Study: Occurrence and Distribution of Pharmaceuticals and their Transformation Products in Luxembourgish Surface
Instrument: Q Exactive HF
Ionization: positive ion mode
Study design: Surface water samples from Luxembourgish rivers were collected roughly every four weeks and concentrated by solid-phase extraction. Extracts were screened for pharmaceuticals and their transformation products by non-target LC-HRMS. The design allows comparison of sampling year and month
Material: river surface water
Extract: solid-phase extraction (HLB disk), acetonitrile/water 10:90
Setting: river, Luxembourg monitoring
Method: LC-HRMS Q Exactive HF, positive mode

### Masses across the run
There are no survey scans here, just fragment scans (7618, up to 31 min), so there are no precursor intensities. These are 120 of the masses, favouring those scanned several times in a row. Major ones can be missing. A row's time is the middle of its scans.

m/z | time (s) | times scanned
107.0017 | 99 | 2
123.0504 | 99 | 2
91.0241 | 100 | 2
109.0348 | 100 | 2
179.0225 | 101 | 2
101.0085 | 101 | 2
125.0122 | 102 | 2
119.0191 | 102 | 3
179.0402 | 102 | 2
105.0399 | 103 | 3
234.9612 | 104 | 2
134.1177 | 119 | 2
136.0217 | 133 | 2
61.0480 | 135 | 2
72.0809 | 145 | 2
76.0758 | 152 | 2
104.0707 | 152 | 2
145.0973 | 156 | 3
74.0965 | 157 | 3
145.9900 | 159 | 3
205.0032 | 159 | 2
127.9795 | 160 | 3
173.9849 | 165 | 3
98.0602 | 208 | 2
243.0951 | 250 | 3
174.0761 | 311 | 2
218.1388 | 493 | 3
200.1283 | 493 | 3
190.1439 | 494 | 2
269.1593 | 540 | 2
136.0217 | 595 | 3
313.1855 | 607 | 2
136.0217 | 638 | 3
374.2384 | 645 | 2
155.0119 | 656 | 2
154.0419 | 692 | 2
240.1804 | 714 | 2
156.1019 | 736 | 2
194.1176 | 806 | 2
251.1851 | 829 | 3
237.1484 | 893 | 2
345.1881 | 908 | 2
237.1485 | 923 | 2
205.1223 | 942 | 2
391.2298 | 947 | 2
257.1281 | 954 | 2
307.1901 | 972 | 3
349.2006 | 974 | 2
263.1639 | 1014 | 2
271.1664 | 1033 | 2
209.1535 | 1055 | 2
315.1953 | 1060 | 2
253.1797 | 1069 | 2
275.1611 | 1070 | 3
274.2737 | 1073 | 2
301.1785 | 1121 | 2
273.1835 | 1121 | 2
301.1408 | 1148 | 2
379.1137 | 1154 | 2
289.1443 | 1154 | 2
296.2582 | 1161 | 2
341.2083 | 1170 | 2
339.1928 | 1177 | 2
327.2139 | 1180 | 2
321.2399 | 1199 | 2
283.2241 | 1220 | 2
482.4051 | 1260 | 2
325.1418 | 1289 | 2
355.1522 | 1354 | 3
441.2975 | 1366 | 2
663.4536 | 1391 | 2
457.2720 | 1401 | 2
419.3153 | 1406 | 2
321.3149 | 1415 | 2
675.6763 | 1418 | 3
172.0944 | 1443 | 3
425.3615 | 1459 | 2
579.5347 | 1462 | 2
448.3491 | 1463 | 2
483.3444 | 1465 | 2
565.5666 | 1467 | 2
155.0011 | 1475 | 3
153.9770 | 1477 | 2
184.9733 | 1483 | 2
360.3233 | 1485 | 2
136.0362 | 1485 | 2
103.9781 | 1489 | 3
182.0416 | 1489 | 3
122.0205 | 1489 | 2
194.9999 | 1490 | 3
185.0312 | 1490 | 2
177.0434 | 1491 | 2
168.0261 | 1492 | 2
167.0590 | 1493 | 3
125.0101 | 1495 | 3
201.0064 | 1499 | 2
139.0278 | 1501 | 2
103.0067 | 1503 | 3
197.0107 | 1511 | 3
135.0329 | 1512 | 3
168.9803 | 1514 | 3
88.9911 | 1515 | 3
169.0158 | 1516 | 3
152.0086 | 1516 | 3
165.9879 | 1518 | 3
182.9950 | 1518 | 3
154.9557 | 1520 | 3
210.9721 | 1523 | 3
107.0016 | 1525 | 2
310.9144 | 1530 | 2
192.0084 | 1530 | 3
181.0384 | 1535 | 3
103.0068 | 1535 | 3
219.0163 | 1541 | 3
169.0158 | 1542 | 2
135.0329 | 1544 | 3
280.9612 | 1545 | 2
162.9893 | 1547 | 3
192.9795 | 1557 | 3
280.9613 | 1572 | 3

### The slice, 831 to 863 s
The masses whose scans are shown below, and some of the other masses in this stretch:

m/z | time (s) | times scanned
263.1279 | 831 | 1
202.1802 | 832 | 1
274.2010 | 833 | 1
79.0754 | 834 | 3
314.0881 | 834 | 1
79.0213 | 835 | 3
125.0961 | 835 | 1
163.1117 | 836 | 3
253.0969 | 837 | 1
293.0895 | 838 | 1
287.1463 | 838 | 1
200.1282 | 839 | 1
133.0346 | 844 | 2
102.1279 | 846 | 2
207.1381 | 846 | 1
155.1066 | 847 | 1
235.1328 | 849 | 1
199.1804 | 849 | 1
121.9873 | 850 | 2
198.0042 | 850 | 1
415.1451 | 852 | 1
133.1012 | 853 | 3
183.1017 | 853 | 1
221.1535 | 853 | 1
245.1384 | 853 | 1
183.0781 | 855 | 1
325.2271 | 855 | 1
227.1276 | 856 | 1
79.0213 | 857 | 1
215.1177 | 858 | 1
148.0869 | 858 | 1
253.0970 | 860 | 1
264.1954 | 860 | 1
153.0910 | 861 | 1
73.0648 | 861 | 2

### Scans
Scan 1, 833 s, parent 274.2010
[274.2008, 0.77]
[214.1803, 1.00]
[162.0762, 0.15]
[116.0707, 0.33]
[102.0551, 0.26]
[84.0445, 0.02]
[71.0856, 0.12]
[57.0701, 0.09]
Ion formula C14H28NO4+; adduct and structure open. Confidence 1.00. Class: Carboxylic acids and derivatives.
Annotated peaks:
- 57.0701 C4H9+
- 71.0856 C5H11+
- 102.0551 C4H8NO2+ (C10H20O2 lost)
- 116.0707 C5H10NO2+ (C9H18O2 lost)
- 162.0762 C6H12NO4+ (C8H16 lost)
- 214.1803 C12H24NO2+ (C2H4O2 lost)
- 274.2008 C14H28NO4+ (precursor)

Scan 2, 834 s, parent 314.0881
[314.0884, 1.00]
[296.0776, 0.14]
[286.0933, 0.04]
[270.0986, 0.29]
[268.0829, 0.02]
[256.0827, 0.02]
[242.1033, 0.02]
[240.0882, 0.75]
Ion C14H12N5O4+, likely [M+H]+ of C14H11N5O4; structure open. Confidence 0.71.
Annotated peaks:
- 240.0882 C12H10N5O+ (C2H2O3 lost)
- 270.0986 C13H12N5O2+ (CO2 lost)
- 286.0933 C13H12N5O3+ (CO lost)
- 296.0776 C14H10N5O3+ (H2O lost)
- 314.0884 C14H12N5O4+ (precursor)

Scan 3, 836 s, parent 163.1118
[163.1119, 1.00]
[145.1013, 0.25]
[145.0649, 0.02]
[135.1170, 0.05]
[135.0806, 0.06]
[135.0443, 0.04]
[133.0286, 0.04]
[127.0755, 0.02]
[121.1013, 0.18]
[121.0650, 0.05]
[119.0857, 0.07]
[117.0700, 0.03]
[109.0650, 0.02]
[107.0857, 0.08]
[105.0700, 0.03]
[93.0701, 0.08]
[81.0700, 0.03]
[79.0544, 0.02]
Ion formula C11H15O+; adduct and structure open. Confidence 1.00.
Annotated peaks:
- 79.0544 C6H7+ (C5H8O lost)
- 81.0700 C6H9+ (C5H6O lost)
- 93.0701 C7H9+ (C4H6O lost)
- 105.0700 C8H9+ (C3H6O lost)
- 107.0857 C8H11+ (C3H4O lost)
- 109.0650 C7H9O+ (C4H6 lost)
- 117.0700 C9H9+ (C2H6O lost)
- 119.0857 C9H11+ (C2H4O lost)
- 121.0650 C8H9O+ (C3H6 lost)
- 121.1013 C9H13+ (C2H2O lost)
- 135.0806 C9H11O+ (C2H4 lost)
- 135.1170 C10H15+ (CO lost)
- 145.1013 C11H13+ (H2O lost)
- 163.1119 C11H15O+ (precursor)

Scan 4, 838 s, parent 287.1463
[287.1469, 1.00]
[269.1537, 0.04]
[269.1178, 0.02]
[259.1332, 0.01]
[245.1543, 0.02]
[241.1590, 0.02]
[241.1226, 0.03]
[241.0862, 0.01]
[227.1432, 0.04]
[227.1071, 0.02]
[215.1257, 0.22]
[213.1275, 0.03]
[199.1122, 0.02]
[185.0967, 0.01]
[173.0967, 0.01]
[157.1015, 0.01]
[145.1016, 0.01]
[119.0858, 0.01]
Low-mass fragments fit 157.1015 C12H13+, 145.1016 C11H13+, 119.0858 C9H11+.

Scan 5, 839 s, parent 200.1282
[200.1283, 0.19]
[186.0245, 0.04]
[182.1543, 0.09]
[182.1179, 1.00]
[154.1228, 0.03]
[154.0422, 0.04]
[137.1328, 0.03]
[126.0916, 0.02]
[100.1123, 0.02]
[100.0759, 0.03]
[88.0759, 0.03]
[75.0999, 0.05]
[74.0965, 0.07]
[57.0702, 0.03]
Ion C10H18NO3+, likely [M+H]+ of C10H17NO3; structure open. Confidence 0.83.
Annotated peaks:
- 74.0965 C4H12N+ (C6H6O3 lost)
- 182.1179 C10H16NO2+ (H2O lost)
- 200.1283 C10H18NO3+ (precursor)

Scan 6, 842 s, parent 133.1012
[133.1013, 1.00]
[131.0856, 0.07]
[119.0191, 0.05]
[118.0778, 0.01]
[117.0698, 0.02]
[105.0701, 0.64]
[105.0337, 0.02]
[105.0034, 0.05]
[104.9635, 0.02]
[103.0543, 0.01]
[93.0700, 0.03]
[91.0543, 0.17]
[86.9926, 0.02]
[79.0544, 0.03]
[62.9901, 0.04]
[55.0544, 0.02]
Ion formula C10H13+; adduct and structure open. Confidence 1.00.
Annotated peaks:
- 79.0544 C6H7+ (C4H6 lost)
- 91.0543 C7H7+ (C3H6 lost)
- 93.0700 C7H9+ (C3H4 lost)
- 105.0701 C8H9+ (C2H4 lost)
- 133.1013 C10H13+ (precursor)

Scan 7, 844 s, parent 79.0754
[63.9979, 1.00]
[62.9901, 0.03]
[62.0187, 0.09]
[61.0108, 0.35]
Tentative composition C3H11O2+. Another ion of the same compound would help confirm this.

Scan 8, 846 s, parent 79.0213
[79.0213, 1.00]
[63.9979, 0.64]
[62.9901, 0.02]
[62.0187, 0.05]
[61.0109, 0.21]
[M+H]+ of C2H6OS: Dimethyl sulfoxide, C[S+](C)[O-]. Confidence 0.90.
Annotated peaks:
- 61.0109 C2H5S+ (H2O lost)
- 79.0213 C2H7OS+ (precursor)
Structure candidates for C2H6OS [M+H]+, most likely first:
- Dimethyl sulfoxide, C[S+](C)[O-], p=90%
- none of these, p=10%

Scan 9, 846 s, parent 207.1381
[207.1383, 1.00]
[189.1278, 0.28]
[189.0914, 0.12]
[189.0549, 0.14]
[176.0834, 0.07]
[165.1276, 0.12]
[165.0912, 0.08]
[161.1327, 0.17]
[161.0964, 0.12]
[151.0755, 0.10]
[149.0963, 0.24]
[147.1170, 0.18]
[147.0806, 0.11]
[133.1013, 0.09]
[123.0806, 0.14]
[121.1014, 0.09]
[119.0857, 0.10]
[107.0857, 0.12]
Ion C13H19O2+, likely [M+H]+ of C13H18O2; structure open. Confidence 0.77.
Annotated peaks:
- 107.0857 C8H11+ (C5H8O2 lost)
- 119.0857 C9H11+ (C4H8O2 lost)
- 121.1014 C9H13+ (C4H6O2 lost)
- 123.0806 C8H11O+ (C5H8O lost)
- 133.1013 C10H13+ (C3H6O2 lost)
- 147.0806 C10H11O+ (C3H8O lost)
- 147.1170 C11H15+ (C2H4O2 lost)
- 149.0963 C10H13O+ (C3H6O lost)
- 151.0755 C9H11O2+ (C4H8 lost)
- 161.0964 C11H13O+ (C2H6O lost)
- 161.1327 C12H17+ (CH2O2 lost)
- 165.0912 C10H13O2+ (C3H6 lost)
- 165.1276 C11H17O+ (C2H2O lost)
- 189.1278 C13H17O+ (H2O lost)
- 207.1383 C13H19O2+ (precursor)
Structure candidates for C13H18O2 [M+H]+, most likely first:
- 4-Oxo-b-ionone, CC(=O)C=CC1=C(C)C(=O)CCC1(C)C, p=7%
- CC1=CCC2(O1)C(C)=CC(=O)CC2(C)C, p=6%
- 3,5,5-trimethyl-4-[(E)-3-oxobut-1-enyl]cyclohex-3-en-1-one, CC(=O)C=CC1=C(C)CC(=O)CC1(C)C, p=5%
- none of these, p=82%

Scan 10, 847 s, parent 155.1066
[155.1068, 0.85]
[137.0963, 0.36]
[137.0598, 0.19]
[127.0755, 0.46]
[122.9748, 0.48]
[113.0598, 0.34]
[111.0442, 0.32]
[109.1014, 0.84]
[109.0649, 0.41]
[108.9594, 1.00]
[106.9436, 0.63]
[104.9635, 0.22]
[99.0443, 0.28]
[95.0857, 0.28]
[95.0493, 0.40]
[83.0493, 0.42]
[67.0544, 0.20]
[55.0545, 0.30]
Ion C9H15O2+, likely [M+H]+ of C9H14O2; structure open. Confidence 0.94.
Annotated peaks:
- 55.0545 C4H7+ (C5H8O2 lost)
- 67.0544 C5H7+ (C4H8O2 lost)
- 83.0493 C5H7O+ (C4H8O lost)
- 95.0493 C6H7O+ (C3H8O lost)
- 95.0857 C7H11+ (C2H4O2 lost)
- 99.0443 C5H7O2+ (C4H8 lost)
- 109.0649 C7H9O+ (C2H6O lost)
- 109.1014 C8H13+ (CH2O2 lost)
- 111.0442 C6H7O2+ (C3H8 lost)
- 113.0598 C6H9O2+ (C3H6 lost)
- 127.0755 C7H11O2+ (C2H4 lost)
- 137.0963 C9H13O+ (H2O lost)
- 155.1068 C9H15O2+ (precursor)

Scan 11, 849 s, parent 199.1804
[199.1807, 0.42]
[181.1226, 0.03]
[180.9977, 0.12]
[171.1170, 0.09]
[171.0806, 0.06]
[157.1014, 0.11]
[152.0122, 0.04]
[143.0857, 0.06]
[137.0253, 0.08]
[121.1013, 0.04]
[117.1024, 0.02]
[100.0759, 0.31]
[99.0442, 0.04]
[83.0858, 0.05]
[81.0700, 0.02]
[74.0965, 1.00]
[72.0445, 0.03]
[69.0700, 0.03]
Ion C11H23N2O+, likely [M+H]+ of C11H22N2O; structure open. Confidence 0.94. Class: Organic carbonic acids and derivatives.
Annotated peaks:
- 74.0965 C4H12N+ (C7H11NO lost)
- 83.0858 C6H11+ (C5H12N2O lost)
- 100.0759 C5H10NO+ (C6H13N lost)
- 121.1013 C9H13+
- 199.1807 C11H23N2O+ (precursor)
Structure candidates for C11H22N2O [M+H]+, most likely first:
- 3-cyclohexyl-1,1-diethylurea, CCN(CC)C(=O)NC1CCCCC1, p=27%
- none of these, p=73%

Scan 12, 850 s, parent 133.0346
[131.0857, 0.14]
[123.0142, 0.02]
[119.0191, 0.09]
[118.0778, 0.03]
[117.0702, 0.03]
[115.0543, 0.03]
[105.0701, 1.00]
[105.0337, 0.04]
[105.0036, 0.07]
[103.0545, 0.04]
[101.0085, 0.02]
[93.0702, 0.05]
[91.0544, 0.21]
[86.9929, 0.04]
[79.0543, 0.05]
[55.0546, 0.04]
No confident match or formula.

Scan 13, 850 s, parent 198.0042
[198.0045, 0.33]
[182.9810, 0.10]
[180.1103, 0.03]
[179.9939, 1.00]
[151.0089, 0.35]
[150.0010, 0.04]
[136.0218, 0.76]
Ion C8H8NOS2+, likely [M+H]+ of C8H7NOS2; structure open. Confidence 0.89. Class: Benzothiazoles.
Annotated peaks:
- 136.0218 C7H6NS+ (CH2OS lost)
- 151.0089 C7H5NOS+•
- 179.9939 C8H6NS2+ (H2O lost)
- 182.9810 C7H5NOS2+•
- 198.0045 C8H8NOS2+ (precursor)
Structure candidates for C8H7NOS2 [M+H]+, most likely first:
- 2-methylsulfinyl-1,3-benzothiazole, CS(=O)c1nc2ccccc2s1 (in silico), p=21%
- none of these, p=79%

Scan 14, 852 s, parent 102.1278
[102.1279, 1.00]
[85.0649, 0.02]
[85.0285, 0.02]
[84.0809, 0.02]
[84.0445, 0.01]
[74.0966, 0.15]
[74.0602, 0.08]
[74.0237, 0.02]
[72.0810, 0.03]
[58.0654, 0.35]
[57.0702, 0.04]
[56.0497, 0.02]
[M+H]+ of C6H15N; best candidate, uncertain: Triethylamine, CCN(CC)CC. Confidence 0.55. Class: Organonitrogen compounds.
Annotated peaks:
- 57.0702 C4H9+ (C2H7N lost)
- 58.0654 C3H8N+ (C3H8 lost)
- 72.0810 C4H10N+ (C2H6 lost)
- 74.0966 C4H12N+ (C2H4 lost)
- 102.1279 C6H16N+ (precursor)
Structure candidates for C6H15N [M+H]+, most likely first:
- Triethylamine, CCN(CC)CC, p=55%
- none of these, p=45%

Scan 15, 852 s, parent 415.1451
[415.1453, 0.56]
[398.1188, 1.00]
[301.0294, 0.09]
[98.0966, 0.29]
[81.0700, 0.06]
[M+H]+ of C17H20F6N2O3: flecainide, O=C(NCC1CCCCN1)c1cc(OCC(F)(F)F)ccc1OCC(F)(F)F. Confidence 0.95. Class: Benzene and substituted derivatives.
Annotated peaks:
- 81.0700 C6H9+
- 98.0966 C6H12N+
- 301.0294 C11H7F6O3+ (C6H14N2 lost)
- 398.1188 C17H18F6NO3+ (NH3 lost)
- 415.1453 C17H21F6N2O3+ (precursor)
Structure candidates for C17H20F6N2O3 [M+H]+, most likely first:
- flecainide, O=C(NCC1CCCCN1)c1cc(OCC(F)(F)F)ccc1OCC(F)(F)F, p=95%
- none of these, p=5%

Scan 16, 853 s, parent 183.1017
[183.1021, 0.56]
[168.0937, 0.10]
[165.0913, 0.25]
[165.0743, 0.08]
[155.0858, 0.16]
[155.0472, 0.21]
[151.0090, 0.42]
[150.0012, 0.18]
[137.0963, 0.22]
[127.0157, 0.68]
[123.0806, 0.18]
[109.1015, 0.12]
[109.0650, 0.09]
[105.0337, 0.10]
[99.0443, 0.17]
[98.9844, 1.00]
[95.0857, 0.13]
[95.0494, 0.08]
Ion C10H15O3+, likely [M+H]+ of C10H14O3; structure open.

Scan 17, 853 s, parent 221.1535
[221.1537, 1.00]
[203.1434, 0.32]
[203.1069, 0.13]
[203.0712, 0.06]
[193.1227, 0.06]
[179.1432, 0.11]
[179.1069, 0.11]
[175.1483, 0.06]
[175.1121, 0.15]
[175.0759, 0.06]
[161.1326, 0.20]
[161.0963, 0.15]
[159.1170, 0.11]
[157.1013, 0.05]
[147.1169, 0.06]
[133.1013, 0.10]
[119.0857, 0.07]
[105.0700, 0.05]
Ion formula C14H21O2+; adduct and structure open. Confidence 0.99.
Annotated peaks:
- 105.0700 C8H9+ (C6H12O2 lost)
- 119.0857 C9H11+ (C5H10O2 lost)
- 133.1013 C10H13+ (C4H8O2 lost)
- 147.1169 C11H15+ (C3H6O2 lost)
- 157.1013 C12H13+
- 159.1170 C12H15+ (C2H6O2 lost)
- 161.0963 C11H13O+ (C3H8O lost)
- 161.1326 C12H17+ (C2H4O2 lost)
- 175.1121 C12H15O+ (C2H6O lost)
- 175.1483 C13H19+ (CH2O2 lost)
- 179.1069 C11H15O2+ (C3H6 lost)
- 179.1432 C12H19O+ (C2H2O lost)
- 193.1227 C12H17O2+ (C2H4 lost)
- 203.1434 C14H19O+ (H2O lost)
- 221.1537 C14H21O2+ (precursor)

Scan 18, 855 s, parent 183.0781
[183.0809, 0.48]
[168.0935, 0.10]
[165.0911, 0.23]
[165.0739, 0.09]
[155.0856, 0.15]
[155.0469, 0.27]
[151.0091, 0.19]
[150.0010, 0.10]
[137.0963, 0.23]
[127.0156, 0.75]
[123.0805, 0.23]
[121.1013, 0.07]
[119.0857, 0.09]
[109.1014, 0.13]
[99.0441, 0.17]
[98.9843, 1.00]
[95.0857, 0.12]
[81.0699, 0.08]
[M+H]+ of C6H15O4P; probably Triethyl phosphate, CCOP(=O)(OCC)OCC or a near isomer. Confidence 0.73.
Annotated peaks:
- 81.0699 C6H9+
- 98.9843 H4O4P+ (C6H12 lost)
- 127.0156 C2H8O4P+ (C4H8 lost)
- 155.0469 C4H12O4P+ (C2H4 lost)
Structure candidates for C6H15O4P [M+H]+, most likely first:
- Triethyl phosphate, CCOP(=O)(OCC)OCC, p=49%
- none of these, p=51%

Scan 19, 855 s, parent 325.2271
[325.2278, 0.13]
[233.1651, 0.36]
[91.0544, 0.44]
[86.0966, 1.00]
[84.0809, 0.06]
Level 2: Denatonium | C21H29N2O | [M]+ | CC[N+](CC)(CC(=O)Nc1c(C)cccc1C)Cc1ccccc1. Belongs to Carboxylic acids and derivatives.
Annotated peaks:
- 84.0809 C5H10N+
- 86.0966 C5H12N+
- 91.0544 C7H7+ benzyl/tropylium
- 233.1651 C14H21N2O+ (C7H8 lost)
- 325.2278 C21H29N2O+ (precursor)

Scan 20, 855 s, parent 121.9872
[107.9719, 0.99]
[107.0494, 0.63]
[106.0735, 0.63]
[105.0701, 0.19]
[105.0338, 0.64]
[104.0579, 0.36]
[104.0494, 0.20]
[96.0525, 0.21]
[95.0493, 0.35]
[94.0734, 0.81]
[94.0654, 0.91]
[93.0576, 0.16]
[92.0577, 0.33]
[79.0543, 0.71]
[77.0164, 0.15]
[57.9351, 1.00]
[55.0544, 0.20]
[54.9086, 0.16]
No annotation.

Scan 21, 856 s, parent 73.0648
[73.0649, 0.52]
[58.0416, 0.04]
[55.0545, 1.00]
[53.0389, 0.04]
Ion C4H9O+, likely [M+H]+ of C4H8O; structure open. Confidence 0.95. Class: Organooxygen compounds.
Annotated peaks:
- 55.0545 C4H7+ (H2O lost)
- 73.0649 C4H9O+ (precursor)
Structure candidates for C4H8O [M+H]+, most likely first:
- Butanone, CCC(C)=O, p=47%
- 2-methylpropanal, CC(C)C=O, p=11%
- none of these, p=42%

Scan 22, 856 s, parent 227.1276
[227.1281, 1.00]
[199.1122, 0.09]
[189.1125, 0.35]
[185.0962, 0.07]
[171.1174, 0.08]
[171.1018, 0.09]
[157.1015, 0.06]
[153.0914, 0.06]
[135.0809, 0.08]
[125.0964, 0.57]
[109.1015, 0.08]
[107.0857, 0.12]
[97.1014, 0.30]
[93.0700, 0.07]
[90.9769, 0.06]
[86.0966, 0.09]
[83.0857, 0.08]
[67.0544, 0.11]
Low-mass fragments fit 171.1018 C9H15O3+, 135.0809 C9H11O+, 125.0964 C8H13O+, 109.1015 C8H13+, 107.0857 C8H11+, 97.1014 C7H13+, 93.0700 C7H9+, 86.0966 C5H12N+, 83.0857 C6H11+, 67.0544 C5H7+. Possible markers: 86.0966 (leucine or isoleucine immonium).

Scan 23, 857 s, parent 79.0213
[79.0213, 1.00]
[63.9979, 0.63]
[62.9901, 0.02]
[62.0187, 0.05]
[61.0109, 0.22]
[M+H]+ of C2H6OS: Dimethyl sulfoxide, C[S+](C)[O-]. Confidence 0.90.
Annotated peaks:
- 61.0109 C2H5S+ (H2O lost)
- 79.0213 C2H7OS+ (precursor)
Structure candidates for C2H6OS [M+H]+, most likely first:
- Dimethyl sulfoxide, C[S+](C)[O-], p=90%
- none of these, p=10%

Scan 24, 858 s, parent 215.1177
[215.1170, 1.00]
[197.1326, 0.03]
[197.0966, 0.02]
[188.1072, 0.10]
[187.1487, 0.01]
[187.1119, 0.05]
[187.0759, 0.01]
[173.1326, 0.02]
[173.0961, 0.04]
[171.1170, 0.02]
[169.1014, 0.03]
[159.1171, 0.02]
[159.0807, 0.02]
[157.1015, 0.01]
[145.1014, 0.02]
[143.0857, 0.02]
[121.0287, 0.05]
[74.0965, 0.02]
Ion C13H15N2O+, likely [M+H]+ of C13H14N2O; structure open.

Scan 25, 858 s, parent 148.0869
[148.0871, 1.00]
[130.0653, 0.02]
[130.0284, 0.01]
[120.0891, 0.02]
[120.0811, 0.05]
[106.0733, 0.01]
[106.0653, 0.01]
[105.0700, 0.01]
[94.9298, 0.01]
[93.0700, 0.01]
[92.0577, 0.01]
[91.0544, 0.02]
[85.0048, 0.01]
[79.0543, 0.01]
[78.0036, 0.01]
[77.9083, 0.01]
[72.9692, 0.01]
Ion C8H10N3+, likely [M+H]+ of C8H9N3; structure open.

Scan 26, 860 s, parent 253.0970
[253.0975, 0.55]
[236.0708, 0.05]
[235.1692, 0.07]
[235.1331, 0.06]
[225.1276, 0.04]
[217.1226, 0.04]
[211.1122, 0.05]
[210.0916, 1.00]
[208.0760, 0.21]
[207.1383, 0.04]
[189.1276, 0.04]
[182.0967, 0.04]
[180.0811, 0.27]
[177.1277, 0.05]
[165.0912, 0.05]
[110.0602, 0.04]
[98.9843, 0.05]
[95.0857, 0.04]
Tentatively 2-Hydroxycarbamazepine, NC(=O)N1c2ccccc2C=Cc2cc(O)ccc21 or a related isomer (C15H12N2O2, [M+H]+). Confidence 0.64. Class: Benzazepines.
Annotated peaks:
- 110.0602 C6H8NO+ (C9H5NO lost)
- 180.0811 C13H10N+ (C2H3NO2 lost)
- 182.0967 C13H12N+ (C2HNO2 lost)
- 208.0760 C14H10NO+ (CH3NO lost)
- 210.0916 C14H12NO+ (HNCO lost)
- 236.0708 C15H10NO2+ (NH3 lost)
- 253.0975 C15H13N2O2+ (precursor)

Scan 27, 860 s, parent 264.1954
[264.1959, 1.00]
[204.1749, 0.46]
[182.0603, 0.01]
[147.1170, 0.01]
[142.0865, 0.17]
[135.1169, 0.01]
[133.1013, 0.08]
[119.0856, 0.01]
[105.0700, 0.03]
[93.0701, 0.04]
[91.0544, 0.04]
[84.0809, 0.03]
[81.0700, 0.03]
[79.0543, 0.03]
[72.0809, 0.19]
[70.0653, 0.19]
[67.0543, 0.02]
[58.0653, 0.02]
Ion formula C16H26NO2+; adduct and structure open. Confidence 0.99.
Annotated peaks:
- 67.0543 C5H7+ (C11H19NO2 lost)
- 70.0653 C4H8N+ (C12H18O2 lost)
- 72.0809 C4H10N+ (C12H16O2 lost)
- 79.0543 C6H7+ (C10H19NO2 lost)
- 81.0700 C6H9+ (C10H17NO2 lost)
- 84.0809 C5H10N+ (C11H16O2 lost)
- 91.0544 C7H7+ (C9H19NO2 lost)
- 93.0701 C7H9+ (C9H17NO2 lost)
- 105.0700 C8H9+ (C8H17NO2 lost)
- 133.1013 C10H13+ (C6H13NO2 lost)
- 142.0865 C7H12NO2+ (C9H14 lost)
- 204.1749 C14H22N+ (C2H4O2 lost)
- 264.1959 C16H26NO2+ (precursor)

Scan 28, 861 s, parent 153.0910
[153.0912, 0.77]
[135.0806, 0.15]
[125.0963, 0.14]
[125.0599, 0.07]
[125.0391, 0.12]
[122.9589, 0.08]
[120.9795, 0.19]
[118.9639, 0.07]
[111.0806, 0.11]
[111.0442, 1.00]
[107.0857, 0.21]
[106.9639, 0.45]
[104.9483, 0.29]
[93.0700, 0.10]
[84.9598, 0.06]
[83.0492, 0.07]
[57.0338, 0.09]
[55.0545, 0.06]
Ion formula C9H13O2+; adduct and structure open. Confidence 0.99.
Annotated peaks:
- 55.0545 C4H7+ (C5H6O2 lost)
- 57.0338 C3H5O+ (C6H8O lost)
- 83.0492 C5H7O+ (C4H6O lost)
- 93.0700 C7H9+ (C2H4O2 lost)
- 107.0857 C8H11+ (CH2O2 lost)
- 111.0442 C6H7O2+ (C3H6 lost)
- 111.0806 C7H11O+ (C2H2O lost)
- 125.0599 C7H9O2+ (C2H4 lost)
- 125.0963 C8H13O+ (CO lost)
- 135.0806 C9H11O+ (H2O lost)
- 153.0912 C9H13O2+ (precursor)

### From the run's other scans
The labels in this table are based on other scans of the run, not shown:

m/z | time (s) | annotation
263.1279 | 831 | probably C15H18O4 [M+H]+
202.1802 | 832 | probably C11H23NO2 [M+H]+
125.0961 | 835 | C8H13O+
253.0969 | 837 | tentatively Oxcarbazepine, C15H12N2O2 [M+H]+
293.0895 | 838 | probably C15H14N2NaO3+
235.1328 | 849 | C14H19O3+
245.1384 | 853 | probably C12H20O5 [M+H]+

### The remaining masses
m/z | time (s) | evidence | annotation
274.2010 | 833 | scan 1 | C14H28NO4+
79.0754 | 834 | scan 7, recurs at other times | tentatively C3H11O2+ (perhaps background, or a peak's tail)
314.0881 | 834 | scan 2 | probably C14H11N5O4 [M+H]+
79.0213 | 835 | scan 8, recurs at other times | Dimethyl sulfoxide, C2H6OS [M+H]+, usually a lab contaminant (perhaps background, or a peak's tail)
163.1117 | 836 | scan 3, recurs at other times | C11H15O+ (perhaps background, or a peak's tail)
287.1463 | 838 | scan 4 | no label
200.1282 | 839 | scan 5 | probably C10H17NO3 [M+H]+
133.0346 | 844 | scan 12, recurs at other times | no label (perhaps background, or a peak's tail)
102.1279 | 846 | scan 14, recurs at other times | tentatively Triethylamine, C6H15N [M+H]+, usually a lab contaminant (perhaps background, or a peak's tail)
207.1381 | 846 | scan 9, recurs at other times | probably C13H18O2 [M+H]+ (perhaps background, or a peak's tail)
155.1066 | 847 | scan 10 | probably C9H14O2 [M+H]+
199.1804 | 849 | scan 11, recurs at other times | probably C11H22N2O [M+H]+ (perhaps background, or a peak's tail)
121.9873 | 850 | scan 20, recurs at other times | no label (perhaps background, or a peak's tail)
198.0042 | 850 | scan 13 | probably C8H7NOS2 [M+H]+
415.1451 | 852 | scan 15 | flecainide, C17H20F6N2O3 [M+H]+
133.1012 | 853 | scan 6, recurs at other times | C10H13+ (perhaps background, or a peak's tail)
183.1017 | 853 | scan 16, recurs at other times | probably C10H14O3 [M+H]+ (perhaps background, or a peak's tail)
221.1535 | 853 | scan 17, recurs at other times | C14H21O2+ (perhaps background, or a peak's tail)
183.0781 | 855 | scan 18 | likely Triethyl phosphate or an isomer, C6H15O4P [M+H]+, usually a lab contaminant
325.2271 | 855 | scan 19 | putatively Denatonium, C21H29N2O [M]+, usually a lab contaminant
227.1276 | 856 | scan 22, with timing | probably [M+H-H2O]+ of the molecule that gives 245.1384 (C12H20O5)
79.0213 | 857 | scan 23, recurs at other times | Dimethyl sulfoxide, C2H6OS [M+H]+, usually a lab contaminant (perhaps background, or a peak's tail)
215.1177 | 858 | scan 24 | probably C13H14N2O [M+H]+
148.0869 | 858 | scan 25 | probably C8H9N3 [M+H]+
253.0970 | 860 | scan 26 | tentatively 2-Hydroxycarbamazepine or an isomer, C15H12N2O2 [M+H]+
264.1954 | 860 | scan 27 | C16H26NO2+
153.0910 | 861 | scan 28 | C9H13O2+
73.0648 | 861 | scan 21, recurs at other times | probably C4H8O [M+H]+ (perhaps background, or a peak's tail)

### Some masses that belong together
- At 853 s, 2 masses probably come from one molecule, C12H20O5: 245.1384 [M+H]+ and 227.1276 [M+H-H2O]+.